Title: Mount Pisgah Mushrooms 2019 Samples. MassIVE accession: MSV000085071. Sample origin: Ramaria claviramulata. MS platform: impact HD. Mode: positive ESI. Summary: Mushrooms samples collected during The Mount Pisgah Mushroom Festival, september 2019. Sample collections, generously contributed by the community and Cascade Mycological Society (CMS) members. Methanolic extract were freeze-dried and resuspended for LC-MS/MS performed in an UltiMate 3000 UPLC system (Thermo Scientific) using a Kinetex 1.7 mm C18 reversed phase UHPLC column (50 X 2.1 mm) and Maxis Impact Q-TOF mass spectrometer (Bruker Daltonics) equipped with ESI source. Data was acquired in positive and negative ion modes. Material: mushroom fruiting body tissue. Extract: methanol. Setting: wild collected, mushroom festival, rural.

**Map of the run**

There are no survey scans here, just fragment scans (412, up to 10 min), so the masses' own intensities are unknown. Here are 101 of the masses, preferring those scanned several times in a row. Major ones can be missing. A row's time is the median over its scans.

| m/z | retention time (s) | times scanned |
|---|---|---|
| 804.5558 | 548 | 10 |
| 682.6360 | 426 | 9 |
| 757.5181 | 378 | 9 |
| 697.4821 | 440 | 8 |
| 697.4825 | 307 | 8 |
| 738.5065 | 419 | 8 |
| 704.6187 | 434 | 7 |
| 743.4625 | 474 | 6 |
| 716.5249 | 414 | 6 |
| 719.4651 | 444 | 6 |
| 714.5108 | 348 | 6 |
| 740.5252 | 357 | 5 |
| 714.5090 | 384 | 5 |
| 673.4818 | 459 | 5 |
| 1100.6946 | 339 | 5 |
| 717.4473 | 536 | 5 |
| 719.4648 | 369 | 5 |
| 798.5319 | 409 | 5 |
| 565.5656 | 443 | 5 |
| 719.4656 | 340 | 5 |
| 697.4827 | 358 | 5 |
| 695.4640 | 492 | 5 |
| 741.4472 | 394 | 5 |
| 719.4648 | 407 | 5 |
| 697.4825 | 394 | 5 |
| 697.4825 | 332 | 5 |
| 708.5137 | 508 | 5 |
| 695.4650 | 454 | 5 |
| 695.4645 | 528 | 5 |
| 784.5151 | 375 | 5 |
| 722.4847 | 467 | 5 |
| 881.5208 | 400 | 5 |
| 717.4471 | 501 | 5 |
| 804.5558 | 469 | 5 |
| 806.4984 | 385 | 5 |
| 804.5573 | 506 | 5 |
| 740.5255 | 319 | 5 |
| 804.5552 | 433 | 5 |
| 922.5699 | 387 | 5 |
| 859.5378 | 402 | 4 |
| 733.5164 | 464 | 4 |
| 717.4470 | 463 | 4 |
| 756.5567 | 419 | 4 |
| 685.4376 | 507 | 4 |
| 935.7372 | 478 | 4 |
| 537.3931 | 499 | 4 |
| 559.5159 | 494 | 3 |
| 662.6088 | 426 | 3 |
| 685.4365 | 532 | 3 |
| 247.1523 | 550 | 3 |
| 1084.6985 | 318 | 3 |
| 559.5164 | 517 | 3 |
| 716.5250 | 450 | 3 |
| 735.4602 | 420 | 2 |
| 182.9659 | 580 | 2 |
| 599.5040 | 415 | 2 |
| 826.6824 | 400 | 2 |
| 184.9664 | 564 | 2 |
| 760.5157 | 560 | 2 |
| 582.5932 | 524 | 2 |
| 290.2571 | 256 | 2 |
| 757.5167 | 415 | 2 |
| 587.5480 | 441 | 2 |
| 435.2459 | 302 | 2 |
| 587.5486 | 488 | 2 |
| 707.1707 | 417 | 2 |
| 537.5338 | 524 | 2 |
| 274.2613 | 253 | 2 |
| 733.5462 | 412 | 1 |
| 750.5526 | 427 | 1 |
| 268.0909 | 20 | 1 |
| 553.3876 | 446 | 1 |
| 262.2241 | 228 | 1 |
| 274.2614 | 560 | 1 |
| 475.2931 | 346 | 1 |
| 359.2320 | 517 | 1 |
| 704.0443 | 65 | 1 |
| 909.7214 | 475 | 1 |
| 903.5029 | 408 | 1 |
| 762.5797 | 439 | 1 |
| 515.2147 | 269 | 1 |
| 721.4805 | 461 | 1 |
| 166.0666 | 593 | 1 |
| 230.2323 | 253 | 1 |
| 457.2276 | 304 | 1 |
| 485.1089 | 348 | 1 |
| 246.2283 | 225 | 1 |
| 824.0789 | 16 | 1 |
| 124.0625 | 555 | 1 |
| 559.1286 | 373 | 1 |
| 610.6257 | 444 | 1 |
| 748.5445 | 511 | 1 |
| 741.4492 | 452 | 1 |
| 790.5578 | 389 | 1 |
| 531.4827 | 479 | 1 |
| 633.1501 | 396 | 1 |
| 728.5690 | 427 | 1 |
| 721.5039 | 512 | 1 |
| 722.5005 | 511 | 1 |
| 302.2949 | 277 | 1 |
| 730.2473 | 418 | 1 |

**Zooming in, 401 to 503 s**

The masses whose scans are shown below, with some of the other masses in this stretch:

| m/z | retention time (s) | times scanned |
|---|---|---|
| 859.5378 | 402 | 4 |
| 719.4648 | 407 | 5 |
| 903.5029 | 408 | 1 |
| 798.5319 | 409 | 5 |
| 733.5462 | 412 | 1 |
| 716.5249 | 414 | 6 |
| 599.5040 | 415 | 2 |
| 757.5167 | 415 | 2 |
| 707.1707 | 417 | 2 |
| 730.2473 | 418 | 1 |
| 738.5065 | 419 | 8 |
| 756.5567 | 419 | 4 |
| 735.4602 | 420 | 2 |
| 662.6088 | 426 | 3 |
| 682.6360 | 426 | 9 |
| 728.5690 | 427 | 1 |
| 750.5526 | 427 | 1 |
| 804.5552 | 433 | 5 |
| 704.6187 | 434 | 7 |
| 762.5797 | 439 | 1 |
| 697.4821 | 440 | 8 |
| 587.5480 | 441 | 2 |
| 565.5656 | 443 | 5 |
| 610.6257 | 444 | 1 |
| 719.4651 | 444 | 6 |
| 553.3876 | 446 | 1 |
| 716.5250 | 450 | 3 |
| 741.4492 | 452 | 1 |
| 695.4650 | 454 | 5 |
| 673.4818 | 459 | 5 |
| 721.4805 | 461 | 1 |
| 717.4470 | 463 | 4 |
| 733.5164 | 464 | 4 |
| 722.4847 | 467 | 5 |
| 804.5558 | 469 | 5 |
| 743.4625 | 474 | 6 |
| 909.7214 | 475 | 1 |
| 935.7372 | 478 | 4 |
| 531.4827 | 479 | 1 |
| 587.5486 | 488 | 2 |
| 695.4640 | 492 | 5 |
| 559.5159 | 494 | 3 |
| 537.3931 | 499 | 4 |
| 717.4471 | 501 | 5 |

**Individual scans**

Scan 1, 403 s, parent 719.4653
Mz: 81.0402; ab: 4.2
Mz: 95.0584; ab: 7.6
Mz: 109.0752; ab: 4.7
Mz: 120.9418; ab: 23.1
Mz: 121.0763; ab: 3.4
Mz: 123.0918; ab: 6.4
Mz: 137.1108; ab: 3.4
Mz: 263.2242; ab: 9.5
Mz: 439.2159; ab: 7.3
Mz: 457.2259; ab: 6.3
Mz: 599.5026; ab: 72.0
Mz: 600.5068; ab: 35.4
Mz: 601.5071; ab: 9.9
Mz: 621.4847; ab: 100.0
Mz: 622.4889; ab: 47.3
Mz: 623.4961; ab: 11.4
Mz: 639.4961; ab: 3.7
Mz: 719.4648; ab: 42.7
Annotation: A weak lead: PA 36:4, C39H69O8P, [M+Na]+. Estimated probability 0.51.
Assigned peaks: 599.5026 C37H68NaO4+ loss of C2HO4P | 621.4847 C39H66NaO4+ loss of H3PO4 | 719.4648 C39H69NaO8P+ precursor

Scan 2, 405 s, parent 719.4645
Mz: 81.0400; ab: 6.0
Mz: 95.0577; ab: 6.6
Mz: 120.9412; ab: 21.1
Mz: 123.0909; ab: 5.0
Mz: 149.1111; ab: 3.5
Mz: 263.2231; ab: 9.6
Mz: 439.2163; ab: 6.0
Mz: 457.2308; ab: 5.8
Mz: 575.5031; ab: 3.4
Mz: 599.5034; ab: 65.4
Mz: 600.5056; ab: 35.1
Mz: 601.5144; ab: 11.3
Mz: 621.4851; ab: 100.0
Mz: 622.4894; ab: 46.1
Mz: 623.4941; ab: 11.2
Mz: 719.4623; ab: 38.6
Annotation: A weak lead: PA 36:4, C39H69O8P, [M+Na]+. Estimated probability 0.51.
Assigned peaks: 263.2231 C14H31O4+ | 457.2308 C21H39NaO7P+ | 599.5034 C37H68NaO4+ loss of C2HO4P | 621.4851 C39H66NaO4+ loss of H3PO4 | 719.4623 C39H69NaO8P+ precursor

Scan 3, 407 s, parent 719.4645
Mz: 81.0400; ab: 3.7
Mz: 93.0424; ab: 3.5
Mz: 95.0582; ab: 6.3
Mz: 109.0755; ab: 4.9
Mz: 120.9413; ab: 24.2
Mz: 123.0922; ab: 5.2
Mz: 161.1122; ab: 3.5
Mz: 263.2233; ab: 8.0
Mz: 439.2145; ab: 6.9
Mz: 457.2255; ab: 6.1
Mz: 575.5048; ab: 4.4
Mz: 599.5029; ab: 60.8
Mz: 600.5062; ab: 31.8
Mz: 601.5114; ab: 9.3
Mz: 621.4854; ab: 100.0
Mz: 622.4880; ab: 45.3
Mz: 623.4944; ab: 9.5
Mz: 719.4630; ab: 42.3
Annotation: A weak lead: PA 36:4, C39H69O8P, [M+Na]+. Estimated probability 0.51.
Assigned peaks: 575.5048 C37H67O4+ loss of C2H2NaO4P | 599.5029 C37H68NaO4+ loss of C2HO4P | 621.4854 C39H66NaO4+ loss of H3PO4 | 719.4630 C39H69NaO8P+ precursor

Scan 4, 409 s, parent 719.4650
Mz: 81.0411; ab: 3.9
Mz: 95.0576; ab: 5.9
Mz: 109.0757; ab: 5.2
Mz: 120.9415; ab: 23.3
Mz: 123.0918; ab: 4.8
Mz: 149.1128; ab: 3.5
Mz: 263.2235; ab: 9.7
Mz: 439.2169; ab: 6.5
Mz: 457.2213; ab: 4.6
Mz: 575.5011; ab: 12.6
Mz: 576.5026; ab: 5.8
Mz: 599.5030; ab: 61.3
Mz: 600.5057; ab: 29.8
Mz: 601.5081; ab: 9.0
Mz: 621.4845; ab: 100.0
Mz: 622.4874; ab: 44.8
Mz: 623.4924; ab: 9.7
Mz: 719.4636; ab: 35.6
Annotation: A weak lead: PA 36:4, C39H69O8P, [M+Na]+. Estimated probability 0.50.
Assigned peaks: 599.5030 C37H68NaO4+ loss of C2HO4P | 621.4845 C39H66NaO4+ loss of H3PO4

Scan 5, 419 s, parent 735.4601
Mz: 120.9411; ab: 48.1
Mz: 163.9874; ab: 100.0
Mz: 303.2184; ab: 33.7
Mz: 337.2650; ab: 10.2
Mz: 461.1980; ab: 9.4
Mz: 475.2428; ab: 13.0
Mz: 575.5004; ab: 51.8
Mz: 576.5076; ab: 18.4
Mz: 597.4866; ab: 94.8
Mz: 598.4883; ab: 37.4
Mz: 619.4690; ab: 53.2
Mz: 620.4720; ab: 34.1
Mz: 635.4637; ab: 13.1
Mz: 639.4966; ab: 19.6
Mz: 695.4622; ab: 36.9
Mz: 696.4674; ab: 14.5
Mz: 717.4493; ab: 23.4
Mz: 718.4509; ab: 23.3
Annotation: Best ion formula, uncertain: C39H69NaO9P+. A better scan would help confirm this. Estimated probability 0.74.
Assigned peaks: 475.2428 C21H41NaO8P+ | 597.4866 C37H66NaO4+ loss of C2H3O5P | 639.4966 C39H68NaO5+ loss of HO4P | 717.4493 C39H67NaO8P+ loss of H2O | 718.4509 C39H68NaO8P+•

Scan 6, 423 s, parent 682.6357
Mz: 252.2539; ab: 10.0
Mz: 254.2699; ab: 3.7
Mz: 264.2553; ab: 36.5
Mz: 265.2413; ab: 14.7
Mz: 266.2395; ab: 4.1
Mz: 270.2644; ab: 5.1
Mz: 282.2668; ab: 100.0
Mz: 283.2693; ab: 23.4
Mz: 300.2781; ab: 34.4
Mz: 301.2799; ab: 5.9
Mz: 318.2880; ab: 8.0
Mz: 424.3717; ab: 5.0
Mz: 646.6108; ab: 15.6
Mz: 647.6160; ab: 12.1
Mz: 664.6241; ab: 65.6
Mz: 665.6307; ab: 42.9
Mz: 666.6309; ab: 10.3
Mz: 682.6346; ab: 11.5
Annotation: Best ion formula, uncertain: C42H84NO5+. Some main peaks are unassigned, so the spectrum may be mixed.

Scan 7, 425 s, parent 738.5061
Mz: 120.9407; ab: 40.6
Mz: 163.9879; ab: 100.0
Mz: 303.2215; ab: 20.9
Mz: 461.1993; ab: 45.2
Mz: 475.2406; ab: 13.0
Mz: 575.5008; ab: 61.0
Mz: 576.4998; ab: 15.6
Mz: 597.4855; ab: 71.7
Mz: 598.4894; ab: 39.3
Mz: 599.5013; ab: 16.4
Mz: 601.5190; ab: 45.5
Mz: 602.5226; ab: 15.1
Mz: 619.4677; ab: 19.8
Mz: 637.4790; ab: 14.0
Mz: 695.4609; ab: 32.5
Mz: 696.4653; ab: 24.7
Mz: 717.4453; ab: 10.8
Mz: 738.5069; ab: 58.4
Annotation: Likely the lipid PE 34:2 (C39H74NO8P, [M+Na]+). Another ion of the same compound would help confirm this. Estimated probability 0.79.
Assigned peaks: 475.2406 C21H41NaO8P+ | 576.4998 C36H66NO4+ loss of C3H8NaO4P | 599.5013 C37H68NaO4+ loss of C2H6NO4P | 695.4609 C37H69NaO8P+ loss of C2H5N | 738.5069 C39H74NNaO8P+ precursor

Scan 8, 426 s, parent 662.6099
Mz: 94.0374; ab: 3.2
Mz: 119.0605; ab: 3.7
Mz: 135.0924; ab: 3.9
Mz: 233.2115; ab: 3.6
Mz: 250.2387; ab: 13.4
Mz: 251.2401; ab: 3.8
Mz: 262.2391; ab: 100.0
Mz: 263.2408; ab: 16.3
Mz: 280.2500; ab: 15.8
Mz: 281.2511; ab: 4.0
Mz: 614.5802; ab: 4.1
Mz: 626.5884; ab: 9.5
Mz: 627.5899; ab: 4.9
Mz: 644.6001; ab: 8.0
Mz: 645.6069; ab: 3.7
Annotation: Best ion formula, uncertain: C42H80NO4+.

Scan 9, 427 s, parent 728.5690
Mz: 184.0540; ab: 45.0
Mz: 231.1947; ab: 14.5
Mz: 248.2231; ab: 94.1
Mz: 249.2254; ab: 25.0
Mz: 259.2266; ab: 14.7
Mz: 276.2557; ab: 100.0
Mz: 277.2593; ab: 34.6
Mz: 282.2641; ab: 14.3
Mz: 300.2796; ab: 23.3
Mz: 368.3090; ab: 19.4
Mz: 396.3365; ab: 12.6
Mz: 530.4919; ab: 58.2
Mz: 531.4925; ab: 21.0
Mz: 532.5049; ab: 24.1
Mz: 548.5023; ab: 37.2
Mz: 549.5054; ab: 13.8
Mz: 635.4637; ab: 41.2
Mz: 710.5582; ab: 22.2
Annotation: Best ion formula, uncertain: C41H78NO9+.

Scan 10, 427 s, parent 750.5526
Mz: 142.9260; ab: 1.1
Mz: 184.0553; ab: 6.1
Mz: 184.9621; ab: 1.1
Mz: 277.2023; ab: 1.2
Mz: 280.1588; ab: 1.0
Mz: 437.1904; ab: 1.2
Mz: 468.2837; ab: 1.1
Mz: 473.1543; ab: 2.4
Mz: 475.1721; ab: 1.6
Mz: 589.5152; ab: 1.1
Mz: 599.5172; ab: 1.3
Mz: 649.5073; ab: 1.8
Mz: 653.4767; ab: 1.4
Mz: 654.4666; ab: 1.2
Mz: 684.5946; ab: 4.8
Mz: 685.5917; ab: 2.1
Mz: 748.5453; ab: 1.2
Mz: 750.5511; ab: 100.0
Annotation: Best ion formula, uncertain: C43H76NO9+. A better scan would help confirm this.

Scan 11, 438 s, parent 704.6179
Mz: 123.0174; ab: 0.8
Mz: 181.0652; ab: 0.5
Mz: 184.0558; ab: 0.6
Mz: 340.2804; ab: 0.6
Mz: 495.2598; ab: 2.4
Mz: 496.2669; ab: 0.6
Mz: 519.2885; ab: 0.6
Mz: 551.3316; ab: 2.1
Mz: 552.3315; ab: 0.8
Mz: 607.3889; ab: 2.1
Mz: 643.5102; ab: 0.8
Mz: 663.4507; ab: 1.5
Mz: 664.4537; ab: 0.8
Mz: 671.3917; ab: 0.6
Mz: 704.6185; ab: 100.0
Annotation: Best ion formula, uncertain: C42H83NNaO5+. Another ion of the same compound would help confirm this.

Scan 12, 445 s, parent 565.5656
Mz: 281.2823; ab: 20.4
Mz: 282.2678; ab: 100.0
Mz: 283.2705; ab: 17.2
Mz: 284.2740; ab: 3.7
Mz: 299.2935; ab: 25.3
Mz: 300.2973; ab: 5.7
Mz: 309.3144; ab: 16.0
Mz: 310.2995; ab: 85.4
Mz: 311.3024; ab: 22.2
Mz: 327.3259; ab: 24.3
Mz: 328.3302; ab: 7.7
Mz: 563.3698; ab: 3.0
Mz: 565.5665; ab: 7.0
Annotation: Formula candidates: C36H73N2O2+ 0.19.

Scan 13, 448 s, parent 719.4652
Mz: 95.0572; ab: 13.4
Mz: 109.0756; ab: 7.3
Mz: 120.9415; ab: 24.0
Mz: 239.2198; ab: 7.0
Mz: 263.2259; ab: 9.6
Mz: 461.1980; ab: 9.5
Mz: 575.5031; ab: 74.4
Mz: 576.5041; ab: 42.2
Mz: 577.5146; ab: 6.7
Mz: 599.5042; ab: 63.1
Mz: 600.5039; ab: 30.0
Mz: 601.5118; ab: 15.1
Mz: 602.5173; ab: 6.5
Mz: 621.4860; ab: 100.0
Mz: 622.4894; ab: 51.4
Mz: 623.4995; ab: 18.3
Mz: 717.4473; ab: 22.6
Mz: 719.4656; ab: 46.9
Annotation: Likely the lipid PA 36:4 (C39H69O8P, [M+Na]+). A better scan would help confirm this. Estimated probability 0.77.
Assigned peaks: 599.5042 C37H68NaO4+ loss of C2HO4P | 621.4860 C39H66NaO4+ loss of H3PO4 | 623.4995 C39H68NaO4+ loss of HO4P | 719.4656 C39H69NaO8P+ precursor

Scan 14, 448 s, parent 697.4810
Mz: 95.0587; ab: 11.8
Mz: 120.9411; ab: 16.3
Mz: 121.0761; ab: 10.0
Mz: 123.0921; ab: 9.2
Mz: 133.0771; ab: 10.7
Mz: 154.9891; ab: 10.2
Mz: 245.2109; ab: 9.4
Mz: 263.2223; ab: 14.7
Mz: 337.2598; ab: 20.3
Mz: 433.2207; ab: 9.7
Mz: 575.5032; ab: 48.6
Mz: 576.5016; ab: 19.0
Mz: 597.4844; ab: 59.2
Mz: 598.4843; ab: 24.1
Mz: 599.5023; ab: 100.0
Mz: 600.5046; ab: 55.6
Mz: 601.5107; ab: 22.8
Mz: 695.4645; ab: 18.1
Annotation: Comes out with scan 13, and the two masses fit one molecule, C39H69O8P, as [M+Na]+ there and [M+H]+ here. The ion is then C39H70O8P+.

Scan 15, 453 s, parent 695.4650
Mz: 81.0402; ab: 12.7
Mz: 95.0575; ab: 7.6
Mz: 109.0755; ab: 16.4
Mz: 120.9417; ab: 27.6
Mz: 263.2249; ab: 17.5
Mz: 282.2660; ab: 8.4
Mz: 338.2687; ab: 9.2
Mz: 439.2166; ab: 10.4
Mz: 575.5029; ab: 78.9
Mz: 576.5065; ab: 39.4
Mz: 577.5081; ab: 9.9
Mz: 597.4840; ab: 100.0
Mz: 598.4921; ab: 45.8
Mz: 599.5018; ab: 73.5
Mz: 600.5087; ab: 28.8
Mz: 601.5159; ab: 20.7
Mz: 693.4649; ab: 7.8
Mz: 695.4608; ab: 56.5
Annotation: Likely the lipid PA 34:2 (C37H69O8P, [M+Na]+). A better scan would help confirm this. Estimated probability 0.81.
Assigned peaks: 575.5029 C35H68NaO4+ loss of C2HO4P | 597.4840 C37H66NaO4+ loss of H3PO4 | 598.4921 C37H67NaO4+• | 599.5018 C37H68NaO4+ loss of HO4P | 695.4608 C37H69NaO8P+ precursor

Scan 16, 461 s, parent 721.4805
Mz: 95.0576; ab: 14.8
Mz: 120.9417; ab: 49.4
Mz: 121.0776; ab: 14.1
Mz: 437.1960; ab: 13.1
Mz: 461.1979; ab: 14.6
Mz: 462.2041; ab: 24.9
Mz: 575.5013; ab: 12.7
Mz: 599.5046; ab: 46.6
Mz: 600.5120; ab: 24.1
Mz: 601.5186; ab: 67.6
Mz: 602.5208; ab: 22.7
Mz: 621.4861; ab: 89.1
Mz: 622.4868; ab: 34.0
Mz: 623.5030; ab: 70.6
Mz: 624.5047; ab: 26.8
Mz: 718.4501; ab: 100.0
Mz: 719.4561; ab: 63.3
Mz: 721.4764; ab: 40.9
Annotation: Best ion formula, uncertain: C39H71NaO8P+.

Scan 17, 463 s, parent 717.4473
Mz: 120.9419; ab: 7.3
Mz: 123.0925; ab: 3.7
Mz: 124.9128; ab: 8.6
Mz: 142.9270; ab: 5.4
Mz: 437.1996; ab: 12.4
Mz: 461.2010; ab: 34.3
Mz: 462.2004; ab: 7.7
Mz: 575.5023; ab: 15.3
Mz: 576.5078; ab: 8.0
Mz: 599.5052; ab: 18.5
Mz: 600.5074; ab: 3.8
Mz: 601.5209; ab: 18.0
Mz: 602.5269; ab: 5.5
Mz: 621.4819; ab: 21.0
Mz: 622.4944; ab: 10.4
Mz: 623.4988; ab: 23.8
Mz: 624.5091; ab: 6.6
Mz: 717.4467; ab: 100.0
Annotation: Best ion formula, uncertain: C39H67NaO8P+. A better scan would help confirm this.

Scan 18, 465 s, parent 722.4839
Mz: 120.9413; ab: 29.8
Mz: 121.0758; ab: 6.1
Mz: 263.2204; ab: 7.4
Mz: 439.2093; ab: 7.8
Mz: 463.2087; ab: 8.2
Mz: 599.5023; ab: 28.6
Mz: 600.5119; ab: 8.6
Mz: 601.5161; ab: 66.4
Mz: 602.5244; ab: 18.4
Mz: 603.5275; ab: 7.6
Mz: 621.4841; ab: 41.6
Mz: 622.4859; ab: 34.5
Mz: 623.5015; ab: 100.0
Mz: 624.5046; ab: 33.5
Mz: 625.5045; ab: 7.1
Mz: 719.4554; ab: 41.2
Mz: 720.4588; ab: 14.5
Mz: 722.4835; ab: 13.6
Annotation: A weak lead: PA 36:3, C39H71O8P, [M+Na]+. What was isolated is the M+1 isotope of that ion. Estimated probability 0.67.

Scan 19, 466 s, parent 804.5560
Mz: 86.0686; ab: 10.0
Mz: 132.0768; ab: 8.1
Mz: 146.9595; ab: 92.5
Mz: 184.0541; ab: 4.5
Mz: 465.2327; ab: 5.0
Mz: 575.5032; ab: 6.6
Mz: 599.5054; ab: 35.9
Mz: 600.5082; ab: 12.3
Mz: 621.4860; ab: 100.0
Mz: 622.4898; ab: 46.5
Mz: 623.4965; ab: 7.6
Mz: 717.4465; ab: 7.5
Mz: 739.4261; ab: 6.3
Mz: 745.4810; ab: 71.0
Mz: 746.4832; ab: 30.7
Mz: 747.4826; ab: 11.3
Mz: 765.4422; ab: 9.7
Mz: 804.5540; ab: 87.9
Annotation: Best ion formula, uncertain: C44H80NNaO8P+. Another ion of the same compound would help confirm this. Estimated probability 0.63.
Assigned peaks: 599.5054 C39H67O4+ | 717.4465 C39H67NaO8P+ loss of C5H13N | 745.4810 C41H71NaO8P+ loss of C3H9N | 804.5540 C44H80NNaO8P+ precursor

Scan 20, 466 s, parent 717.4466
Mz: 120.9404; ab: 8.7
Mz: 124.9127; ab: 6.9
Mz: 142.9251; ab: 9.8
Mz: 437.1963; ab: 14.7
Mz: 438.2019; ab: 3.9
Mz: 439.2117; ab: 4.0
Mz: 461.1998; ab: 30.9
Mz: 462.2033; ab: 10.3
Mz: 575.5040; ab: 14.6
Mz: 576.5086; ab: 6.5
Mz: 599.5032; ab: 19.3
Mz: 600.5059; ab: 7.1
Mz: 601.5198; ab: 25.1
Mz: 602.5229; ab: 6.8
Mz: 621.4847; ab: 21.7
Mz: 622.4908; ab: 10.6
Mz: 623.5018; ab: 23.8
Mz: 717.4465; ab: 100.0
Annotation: Best ion formula, uncertain: C39H67NaO8P+. A better scan would help confirm this.

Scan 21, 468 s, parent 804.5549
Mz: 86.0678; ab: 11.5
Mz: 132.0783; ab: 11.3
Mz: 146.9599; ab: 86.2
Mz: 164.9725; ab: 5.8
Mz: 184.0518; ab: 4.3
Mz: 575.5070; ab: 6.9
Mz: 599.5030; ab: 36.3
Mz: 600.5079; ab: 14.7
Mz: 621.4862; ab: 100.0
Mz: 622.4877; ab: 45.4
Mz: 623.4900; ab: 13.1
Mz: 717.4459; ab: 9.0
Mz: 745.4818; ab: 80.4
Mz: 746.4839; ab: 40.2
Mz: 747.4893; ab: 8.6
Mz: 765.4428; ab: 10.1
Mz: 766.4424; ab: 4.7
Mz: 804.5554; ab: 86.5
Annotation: A weak lead: PC 36:4, C44H80NO8P, [M+Na]+. Another ion of the same compound would help confirm this. Estimated probability 0.51.
Assigned peaks: 132.0783 C7H11NNa+ | 717.4459 C39H67NaO8P+ loss of C5H13N | 745.4818 C41H71NaO8P+ loss of C3H9N | 746.4839 C41H72NaO8P+• | 804.5554 C44H80NNaO8P+ precursor

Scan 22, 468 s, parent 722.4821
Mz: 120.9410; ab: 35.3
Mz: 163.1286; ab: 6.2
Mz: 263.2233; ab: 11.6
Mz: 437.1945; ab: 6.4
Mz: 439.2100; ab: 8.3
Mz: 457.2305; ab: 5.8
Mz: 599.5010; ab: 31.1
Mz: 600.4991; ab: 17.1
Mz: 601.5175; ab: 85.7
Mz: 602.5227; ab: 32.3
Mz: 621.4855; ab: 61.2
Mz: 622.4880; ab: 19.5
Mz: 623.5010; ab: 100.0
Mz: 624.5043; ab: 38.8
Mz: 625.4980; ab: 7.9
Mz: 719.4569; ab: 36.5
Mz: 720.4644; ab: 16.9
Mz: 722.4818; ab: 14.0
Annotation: A weak lead: PA 36:3, C39H71O8P, [M+Na]+. What was isolated is the M+1 isotope of that ion. Estimated probability 0.67.

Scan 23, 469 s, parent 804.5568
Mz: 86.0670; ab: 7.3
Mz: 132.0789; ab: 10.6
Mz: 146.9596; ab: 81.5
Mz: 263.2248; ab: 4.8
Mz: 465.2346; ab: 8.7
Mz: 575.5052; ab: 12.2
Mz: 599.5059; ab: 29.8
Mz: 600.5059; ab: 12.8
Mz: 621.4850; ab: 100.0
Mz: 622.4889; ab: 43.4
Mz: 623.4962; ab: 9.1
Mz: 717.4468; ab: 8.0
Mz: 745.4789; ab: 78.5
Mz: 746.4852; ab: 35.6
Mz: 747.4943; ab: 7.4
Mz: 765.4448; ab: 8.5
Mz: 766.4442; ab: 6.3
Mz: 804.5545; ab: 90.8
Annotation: Best ion formula, uncertain: C44H80NNaO8P+. Another ion of the same compound would help confirm this. Estimated probability 0.66.
Assigned peaks: 132.0789 C7H11NNa+ | 575.5052 C37H67O4+ | 600.5059 C33H72NNaO4P+ | 717.4468 C39H67NaO8P+ loss of C5H13N | 745.4789 C41H71NaO8P+ loss of C3H9N | 747.4943 C41H73NaO8P+ loss of C3H7N | 804.5545 C44H80NNaO8P+ precursor

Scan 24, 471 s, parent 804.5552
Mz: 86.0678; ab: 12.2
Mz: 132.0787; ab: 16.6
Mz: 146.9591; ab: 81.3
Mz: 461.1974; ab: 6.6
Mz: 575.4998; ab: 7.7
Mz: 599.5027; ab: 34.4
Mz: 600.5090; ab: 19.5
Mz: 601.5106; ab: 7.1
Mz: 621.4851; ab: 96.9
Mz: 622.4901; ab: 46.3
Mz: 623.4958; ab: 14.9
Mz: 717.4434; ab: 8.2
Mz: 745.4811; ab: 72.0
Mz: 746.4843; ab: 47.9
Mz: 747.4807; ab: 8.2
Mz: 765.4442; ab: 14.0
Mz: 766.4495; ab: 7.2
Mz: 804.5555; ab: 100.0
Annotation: Best ion formula, uncertain: C44H80NNaO8P+. Another ion of the same compound would help confirm this. Estimated probability 0.73.
Assigned peaks: 132.0787 C7H11NNa+ | 575.4998 C35H68NaO4+ | 717.4434 C39H67NaO8P+ loss of C5H13N | 745.4811 C41H71NaO8P+ loss of C3H9N | 746.4843 C41H72NaO8P+• | 804.5555 C44H80NNaO8P+ precursor

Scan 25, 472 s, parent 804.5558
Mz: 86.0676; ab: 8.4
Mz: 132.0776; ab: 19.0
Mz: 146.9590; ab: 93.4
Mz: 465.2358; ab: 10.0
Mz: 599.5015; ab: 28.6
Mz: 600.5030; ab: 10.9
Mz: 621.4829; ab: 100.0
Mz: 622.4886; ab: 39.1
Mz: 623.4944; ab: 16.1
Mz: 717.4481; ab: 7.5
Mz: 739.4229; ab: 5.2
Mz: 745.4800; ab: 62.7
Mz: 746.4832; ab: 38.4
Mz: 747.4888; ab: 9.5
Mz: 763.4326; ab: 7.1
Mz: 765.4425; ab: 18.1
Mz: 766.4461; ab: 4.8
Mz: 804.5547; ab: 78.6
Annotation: Best ion formula, uncertain: C44H80NNaO8P+. Another ion of the same compound would help confirm this. Estimated probability 0.51.
Assigned peaks: 132.0776 C7H11NNa+ | 717.4481 C39H67NaO8P+ loss of C5H13N | 745.4800 C41H71NaO8P+ loss of C3H9N | 746.4832 C41H72NaO8P+• | 804.5547 C44H80NNaO8P+ precursor

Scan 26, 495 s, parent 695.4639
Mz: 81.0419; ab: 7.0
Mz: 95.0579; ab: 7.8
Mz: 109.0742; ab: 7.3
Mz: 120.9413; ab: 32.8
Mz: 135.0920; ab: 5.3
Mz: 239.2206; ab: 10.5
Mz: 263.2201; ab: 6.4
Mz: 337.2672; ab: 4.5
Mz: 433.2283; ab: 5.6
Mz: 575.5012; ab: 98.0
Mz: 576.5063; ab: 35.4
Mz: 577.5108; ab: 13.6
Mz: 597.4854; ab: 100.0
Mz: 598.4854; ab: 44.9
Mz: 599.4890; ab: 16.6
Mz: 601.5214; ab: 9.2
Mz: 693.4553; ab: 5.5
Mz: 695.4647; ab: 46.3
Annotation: Likely the lipid PA 34:2 (C37H69O8P, [M+Na]+). Estimated probability 0.90.
Assigned peaks: 575.5012 C35H68NaO4+ loss of C2HO4P | 597.4854 C37H66NaO4+ loss of H3PO4 | 695.4647 C37H69NaO8P+ precursor

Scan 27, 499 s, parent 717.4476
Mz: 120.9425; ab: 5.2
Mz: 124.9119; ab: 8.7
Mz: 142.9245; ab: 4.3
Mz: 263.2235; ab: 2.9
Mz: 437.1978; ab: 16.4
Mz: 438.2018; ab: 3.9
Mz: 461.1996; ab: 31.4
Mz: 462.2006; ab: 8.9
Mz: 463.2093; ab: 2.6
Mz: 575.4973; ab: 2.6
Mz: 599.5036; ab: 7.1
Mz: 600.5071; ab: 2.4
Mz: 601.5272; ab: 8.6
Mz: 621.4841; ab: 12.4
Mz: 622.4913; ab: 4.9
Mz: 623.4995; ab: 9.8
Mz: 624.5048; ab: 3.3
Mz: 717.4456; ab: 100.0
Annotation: Best ion formula, uncertain: C39H67NaO8P+. A better scan would help confirm this.

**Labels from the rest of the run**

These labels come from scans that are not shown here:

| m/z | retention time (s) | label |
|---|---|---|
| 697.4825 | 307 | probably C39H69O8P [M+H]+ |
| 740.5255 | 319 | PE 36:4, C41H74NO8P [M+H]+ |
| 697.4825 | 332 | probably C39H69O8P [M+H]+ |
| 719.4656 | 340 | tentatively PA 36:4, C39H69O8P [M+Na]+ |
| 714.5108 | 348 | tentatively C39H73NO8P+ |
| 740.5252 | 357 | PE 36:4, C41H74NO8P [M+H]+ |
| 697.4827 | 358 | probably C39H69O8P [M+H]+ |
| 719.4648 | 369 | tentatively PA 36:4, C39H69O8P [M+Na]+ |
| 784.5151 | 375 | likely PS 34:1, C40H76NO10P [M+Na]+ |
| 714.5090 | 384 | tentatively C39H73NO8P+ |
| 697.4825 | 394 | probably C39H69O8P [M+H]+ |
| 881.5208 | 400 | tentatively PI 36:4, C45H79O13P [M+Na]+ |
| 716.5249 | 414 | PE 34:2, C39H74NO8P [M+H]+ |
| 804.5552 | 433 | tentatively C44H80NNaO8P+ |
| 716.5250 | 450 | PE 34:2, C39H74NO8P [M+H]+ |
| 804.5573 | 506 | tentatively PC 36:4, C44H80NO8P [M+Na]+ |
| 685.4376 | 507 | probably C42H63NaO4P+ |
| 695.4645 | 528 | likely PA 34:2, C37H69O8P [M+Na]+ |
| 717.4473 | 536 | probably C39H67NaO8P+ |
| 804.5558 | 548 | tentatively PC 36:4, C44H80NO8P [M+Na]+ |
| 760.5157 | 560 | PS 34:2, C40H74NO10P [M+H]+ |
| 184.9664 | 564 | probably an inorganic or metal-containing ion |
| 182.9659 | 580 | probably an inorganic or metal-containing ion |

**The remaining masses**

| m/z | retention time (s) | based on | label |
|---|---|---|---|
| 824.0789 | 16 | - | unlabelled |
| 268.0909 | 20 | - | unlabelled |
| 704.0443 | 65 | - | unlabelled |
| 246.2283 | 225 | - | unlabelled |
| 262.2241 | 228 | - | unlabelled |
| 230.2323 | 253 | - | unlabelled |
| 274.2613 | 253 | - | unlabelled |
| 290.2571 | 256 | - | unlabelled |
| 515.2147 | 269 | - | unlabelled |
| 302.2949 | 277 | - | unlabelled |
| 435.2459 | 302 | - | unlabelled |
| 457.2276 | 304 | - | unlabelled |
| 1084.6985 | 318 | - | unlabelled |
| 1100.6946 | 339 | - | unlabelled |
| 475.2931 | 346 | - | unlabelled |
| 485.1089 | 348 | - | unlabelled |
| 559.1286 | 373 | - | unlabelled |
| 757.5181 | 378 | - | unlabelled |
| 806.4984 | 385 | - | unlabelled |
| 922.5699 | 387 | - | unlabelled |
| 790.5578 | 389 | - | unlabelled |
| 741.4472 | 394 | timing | probably [M+2Na-H]+ of the molecule that gives 697.4825 (C39H69O8P) |
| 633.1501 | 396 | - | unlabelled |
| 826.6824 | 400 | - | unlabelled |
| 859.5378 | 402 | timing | probably [M+H]+ of the molecule that gives 881.5208 (tentatively PI 36:4) |
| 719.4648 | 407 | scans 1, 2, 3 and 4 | tentatively PA 36:4, C39H69O8P [M+Na]+ |
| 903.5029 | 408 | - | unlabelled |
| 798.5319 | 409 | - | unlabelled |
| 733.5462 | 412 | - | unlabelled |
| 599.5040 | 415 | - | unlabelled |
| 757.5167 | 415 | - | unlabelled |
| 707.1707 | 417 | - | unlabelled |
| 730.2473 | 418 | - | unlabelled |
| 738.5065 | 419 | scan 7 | likely PE 34:2, C39H74NO8P [M+Na]+ |
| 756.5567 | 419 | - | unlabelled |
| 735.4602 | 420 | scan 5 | tentatively C39H69NaO9P+ |
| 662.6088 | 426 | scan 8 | tentatively C42H80NO4+ |
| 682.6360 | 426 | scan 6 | tentatively C42H84NO5+ (the spectrum may be mixed) |
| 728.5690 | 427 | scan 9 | tentatively C41H78NO9+ |
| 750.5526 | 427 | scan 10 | tentatively C43H76NO9+ |
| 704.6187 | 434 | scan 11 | tentatively C42H83NNaO5+ |
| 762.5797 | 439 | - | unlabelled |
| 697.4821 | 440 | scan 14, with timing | probably [M+H]+ of the molecule that gives 719.4651 (likely PA 36:4) |
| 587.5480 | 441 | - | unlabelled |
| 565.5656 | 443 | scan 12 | unlabelled |
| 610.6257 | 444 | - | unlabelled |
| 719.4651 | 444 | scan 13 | likely PA 36:4, C39H69O8P [M+Na]+ |
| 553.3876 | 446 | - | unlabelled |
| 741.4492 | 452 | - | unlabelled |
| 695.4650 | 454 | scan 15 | likely PA 34:2, C37H69O8P [M+Na]+ |
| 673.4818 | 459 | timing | probably [M+H]+ of the molecule that gives 695.4650 (likely PA 34:2) |
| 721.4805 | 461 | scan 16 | tentatively C39H71NaO8P+ |
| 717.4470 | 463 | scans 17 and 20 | tentatively C39H67NaO8P+ |
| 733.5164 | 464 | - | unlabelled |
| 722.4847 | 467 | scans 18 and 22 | perhaps an isotope peak of C39H71NaO8P+ |
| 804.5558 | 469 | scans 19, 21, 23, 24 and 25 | tentatively PC 36:4, C44H80NO8P [M+Na]+ |
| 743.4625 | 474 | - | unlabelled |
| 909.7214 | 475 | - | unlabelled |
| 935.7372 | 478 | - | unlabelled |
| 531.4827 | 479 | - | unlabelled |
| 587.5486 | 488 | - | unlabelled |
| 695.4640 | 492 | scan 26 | likely PA 34:2, C37H69O8P [M+Na]+ |
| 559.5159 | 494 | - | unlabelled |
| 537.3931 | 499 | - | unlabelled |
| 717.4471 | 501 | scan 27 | tentatively C39H67NaO8P+ |
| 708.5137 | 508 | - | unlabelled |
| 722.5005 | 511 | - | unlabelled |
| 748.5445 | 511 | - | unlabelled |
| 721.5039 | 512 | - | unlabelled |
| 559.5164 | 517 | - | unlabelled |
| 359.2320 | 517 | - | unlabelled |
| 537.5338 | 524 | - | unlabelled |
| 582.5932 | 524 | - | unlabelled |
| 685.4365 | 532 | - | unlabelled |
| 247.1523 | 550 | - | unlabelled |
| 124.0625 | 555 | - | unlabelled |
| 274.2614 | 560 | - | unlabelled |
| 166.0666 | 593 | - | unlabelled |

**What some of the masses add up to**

- At 394 s, 2 masses probably come from one molecule, C39H69O8P: 697.4825 [M+H]+ and 741.4472 [M+2Na-H]+.
- At 400 s, 2 masses probably come from one molecule, tentatively PI 36:4 (C45H79O13P): 881.5208 [M+Na]+ and 859.5378 [M+H]+.
- At 444 s, 2 masses probably come from one molecule, likely PA 36:4 (C39H69O8P): 719.4651 [M+Na]+ and 697.4821 [M+H]+.
- At 454 s, 2 masses probably come from one molecule, likely PA 34:2 (C37H69O8P): 695.4650 [M+Na]+ and 673.4818 [M+H]+.